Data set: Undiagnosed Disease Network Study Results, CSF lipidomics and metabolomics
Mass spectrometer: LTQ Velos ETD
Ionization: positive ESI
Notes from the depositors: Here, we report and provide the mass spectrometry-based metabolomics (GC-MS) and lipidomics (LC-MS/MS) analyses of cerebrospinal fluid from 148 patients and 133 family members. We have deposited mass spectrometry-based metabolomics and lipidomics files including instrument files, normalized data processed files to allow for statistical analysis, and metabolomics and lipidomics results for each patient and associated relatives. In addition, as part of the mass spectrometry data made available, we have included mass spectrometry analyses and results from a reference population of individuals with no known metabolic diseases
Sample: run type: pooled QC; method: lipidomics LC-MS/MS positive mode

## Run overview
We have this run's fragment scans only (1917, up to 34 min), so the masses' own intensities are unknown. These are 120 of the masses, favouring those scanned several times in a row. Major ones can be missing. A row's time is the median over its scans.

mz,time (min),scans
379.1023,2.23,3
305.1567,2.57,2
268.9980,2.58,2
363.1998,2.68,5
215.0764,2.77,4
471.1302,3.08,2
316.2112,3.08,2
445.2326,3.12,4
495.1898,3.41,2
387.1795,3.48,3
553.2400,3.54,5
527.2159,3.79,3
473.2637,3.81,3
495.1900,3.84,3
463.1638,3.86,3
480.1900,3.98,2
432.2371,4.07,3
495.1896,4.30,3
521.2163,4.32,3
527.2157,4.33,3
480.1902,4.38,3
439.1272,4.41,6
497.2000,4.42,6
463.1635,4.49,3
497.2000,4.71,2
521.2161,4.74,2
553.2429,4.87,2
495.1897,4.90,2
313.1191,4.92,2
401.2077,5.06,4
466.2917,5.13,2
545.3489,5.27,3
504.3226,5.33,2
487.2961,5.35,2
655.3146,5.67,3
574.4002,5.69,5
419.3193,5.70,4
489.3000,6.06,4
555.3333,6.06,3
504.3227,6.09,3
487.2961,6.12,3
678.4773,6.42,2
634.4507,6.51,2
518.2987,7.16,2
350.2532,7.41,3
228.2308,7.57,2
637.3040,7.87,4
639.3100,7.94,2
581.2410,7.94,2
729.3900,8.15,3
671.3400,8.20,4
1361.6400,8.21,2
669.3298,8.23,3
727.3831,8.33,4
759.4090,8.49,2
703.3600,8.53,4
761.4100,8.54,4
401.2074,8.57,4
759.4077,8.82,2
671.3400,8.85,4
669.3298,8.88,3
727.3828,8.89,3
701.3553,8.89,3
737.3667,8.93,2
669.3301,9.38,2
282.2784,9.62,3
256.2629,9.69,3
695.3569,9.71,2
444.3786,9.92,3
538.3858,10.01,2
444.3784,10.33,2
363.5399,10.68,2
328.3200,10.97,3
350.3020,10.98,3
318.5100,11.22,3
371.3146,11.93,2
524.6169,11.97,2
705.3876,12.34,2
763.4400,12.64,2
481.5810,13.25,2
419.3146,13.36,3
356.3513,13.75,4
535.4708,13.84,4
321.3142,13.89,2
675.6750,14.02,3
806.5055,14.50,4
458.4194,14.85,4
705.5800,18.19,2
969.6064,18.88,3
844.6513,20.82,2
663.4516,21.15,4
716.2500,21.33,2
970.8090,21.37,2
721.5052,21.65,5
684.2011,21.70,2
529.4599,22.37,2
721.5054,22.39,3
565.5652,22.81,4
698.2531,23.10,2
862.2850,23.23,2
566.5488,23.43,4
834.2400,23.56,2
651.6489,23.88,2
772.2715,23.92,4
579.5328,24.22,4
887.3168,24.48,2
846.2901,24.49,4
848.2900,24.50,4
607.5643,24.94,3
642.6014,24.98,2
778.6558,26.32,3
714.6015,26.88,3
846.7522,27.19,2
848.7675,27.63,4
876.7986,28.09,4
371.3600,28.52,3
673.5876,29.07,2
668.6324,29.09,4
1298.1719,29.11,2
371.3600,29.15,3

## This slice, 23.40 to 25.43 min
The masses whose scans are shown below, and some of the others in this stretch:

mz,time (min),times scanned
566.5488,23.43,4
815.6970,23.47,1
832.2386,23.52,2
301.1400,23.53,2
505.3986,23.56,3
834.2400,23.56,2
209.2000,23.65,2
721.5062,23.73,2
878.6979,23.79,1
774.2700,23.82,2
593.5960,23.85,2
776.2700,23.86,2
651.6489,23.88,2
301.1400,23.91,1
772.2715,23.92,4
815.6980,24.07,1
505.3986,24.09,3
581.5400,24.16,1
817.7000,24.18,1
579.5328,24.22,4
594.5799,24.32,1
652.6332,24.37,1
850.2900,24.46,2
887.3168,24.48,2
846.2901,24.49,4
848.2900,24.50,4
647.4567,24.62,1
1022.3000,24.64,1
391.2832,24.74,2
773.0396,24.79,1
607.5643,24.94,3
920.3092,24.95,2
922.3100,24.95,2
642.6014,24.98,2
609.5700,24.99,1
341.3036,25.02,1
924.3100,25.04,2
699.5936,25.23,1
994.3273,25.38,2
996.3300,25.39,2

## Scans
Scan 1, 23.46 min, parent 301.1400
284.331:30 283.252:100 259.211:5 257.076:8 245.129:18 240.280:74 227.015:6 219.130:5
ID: The ion is C16H22NaO4+. Another ion of the same compound would help confirm this.

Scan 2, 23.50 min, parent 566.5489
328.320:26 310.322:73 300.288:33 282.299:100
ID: Tentative composition C36H72NO3+. A better scan would help confirm this.

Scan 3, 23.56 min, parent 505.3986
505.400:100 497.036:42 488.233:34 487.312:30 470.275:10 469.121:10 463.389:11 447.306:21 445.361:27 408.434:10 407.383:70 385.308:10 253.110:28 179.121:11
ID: Tentative composition C30H53N2O4+. A better scan would help confirm this.

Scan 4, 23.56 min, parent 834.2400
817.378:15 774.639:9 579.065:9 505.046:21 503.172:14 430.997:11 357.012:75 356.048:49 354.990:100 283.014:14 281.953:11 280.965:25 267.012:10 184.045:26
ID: Likely siloxane background ion. A better scan would help confirm this. Estimated probability 0.93.

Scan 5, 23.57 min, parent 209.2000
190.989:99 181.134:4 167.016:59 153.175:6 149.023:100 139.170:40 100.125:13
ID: Tentative composition C13H25N2+. A better scan would help confirm this. Much of the strong signal is not assigned to this ion.

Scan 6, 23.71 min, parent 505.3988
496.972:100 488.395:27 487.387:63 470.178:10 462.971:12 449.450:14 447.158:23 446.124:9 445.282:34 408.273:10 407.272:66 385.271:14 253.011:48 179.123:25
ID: Tentative composition C30H53N2O4+. A better scan would help confirm this.

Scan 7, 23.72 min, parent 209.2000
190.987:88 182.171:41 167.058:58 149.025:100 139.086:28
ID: Tentative composition C13H25N2+. A better scan would help confirm this. Much of the strong signal is not assigned to this ion.

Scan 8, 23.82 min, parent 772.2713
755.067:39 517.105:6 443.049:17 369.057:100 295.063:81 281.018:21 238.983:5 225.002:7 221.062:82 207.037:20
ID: Likely siloxane background ion. A better scan would help confirm this. Estimated probability 0.93.

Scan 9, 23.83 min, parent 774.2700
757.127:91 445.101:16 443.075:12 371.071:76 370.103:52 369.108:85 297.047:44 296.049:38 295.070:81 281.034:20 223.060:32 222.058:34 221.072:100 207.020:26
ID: Likely siloxane background ion. A better scan would help confirm this. Estimated probability 0.93.

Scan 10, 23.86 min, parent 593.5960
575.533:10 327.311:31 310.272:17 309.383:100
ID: Tentative composition C38H77N2O2+. A better scan would help confirm this. Much of the strong signal is not assigned to this ion.

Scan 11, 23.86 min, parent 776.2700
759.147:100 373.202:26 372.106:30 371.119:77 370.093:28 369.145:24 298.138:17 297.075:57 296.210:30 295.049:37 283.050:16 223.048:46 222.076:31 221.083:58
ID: Likely siloxane background ion. A better scan would help confirm this. Estimated probability 0.93.

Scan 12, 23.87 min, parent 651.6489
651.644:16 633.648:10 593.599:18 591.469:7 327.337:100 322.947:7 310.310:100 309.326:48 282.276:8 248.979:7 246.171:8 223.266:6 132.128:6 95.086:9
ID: Formula candidates: C40H83N4O2+, score 0.31. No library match.

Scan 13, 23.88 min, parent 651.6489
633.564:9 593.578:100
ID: Likely inorganic or metal-containing ion. Estimated probability 0.65.

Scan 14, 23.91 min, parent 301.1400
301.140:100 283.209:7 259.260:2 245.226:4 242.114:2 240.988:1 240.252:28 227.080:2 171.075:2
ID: Tentative composition C16H22NaO4+. A better scan would help confirm this.

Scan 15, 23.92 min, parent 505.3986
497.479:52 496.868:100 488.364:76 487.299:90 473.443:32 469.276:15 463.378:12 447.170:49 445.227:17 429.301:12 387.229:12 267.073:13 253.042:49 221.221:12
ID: Tentative composition C30H53N2O4+. A better scan would help confirm this.

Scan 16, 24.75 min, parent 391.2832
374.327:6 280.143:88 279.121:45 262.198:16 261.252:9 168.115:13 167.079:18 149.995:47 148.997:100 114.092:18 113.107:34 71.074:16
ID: Tentative composition C24H39O4+. A better scan would help confirm this. Much of the strong signal is not assigned to this ion.

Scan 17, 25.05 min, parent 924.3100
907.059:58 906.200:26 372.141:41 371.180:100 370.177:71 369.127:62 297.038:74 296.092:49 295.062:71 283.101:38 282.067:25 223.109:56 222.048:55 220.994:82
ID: Likely siloxane background ion. A better scan would help confirm this. Estimated probability 0.93.

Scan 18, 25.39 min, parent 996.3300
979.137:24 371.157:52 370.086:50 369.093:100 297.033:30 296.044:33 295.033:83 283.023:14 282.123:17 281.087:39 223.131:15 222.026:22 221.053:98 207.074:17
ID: Likely siloxane background ion. A better scan would help confirm this. Estimated probability 0.93.

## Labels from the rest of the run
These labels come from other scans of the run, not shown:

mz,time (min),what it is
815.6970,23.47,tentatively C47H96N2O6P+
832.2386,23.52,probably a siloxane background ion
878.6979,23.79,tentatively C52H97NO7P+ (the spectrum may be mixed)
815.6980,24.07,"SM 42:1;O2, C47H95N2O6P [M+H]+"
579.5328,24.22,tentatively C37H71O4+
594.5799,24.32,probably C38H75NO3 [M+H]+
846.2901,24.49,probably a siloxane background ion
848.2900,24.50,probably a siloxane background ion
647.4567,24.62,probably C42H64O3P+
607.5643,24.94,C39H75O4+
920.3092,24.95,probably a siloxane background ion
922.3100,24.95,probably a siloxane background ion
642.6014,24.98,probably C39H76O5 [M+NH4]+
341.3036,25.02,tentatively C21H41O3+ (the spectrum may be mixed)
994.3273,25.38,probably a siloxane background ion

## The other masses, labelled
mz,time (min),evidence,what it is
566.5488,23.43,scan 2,tentatively C36H72NO3+
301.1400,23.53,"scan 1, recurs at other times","probably C16H22NaO4+ (perhaps background, or a peak's tail)"
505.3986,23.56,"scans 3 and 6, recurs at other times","tentatively C30H53N2O4+ (perhaps background, or a peak's tail)"
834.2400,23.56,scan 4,probably a siloxane background ion
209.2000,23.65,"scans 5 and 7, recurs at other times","tentatively C13H25N2+ (the spectrum may be mixed) (perhaps background, or a peak's tail)"
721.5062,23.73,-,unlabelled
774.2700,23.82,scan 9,probably a siloxane background ion
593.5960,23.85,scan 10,tentatively C38H77N2O2+ (the spectrum may be mixed)
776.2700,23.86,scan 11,probably a siloxane background ion
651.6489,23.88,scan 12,unlabelled
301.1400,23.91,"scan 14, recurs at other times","tentatively C16H22NaO4+ (perhaps background, or a peak's tail)"
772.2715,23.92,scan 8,probably a siloxane background ion
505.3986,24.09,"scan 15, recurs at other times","tentatively C30H53N2O4+ (perhaps background, or a peak's tail)"
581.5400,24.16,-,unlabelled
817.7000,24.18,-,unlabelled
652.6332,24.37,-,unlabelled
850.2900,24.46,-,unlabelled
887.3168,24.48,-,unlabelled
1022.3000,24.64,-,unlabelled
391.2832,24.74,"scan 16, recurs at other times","tentatively C24H39O4+ (the spectrum may be mixed) (perhaps background, or a peak's tail)"
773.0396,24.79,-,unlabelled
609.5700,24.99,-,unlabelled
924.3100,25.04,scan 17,probably a siloxane background ion
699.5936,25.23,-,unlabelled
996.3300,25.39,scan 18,probably a siloxane background ion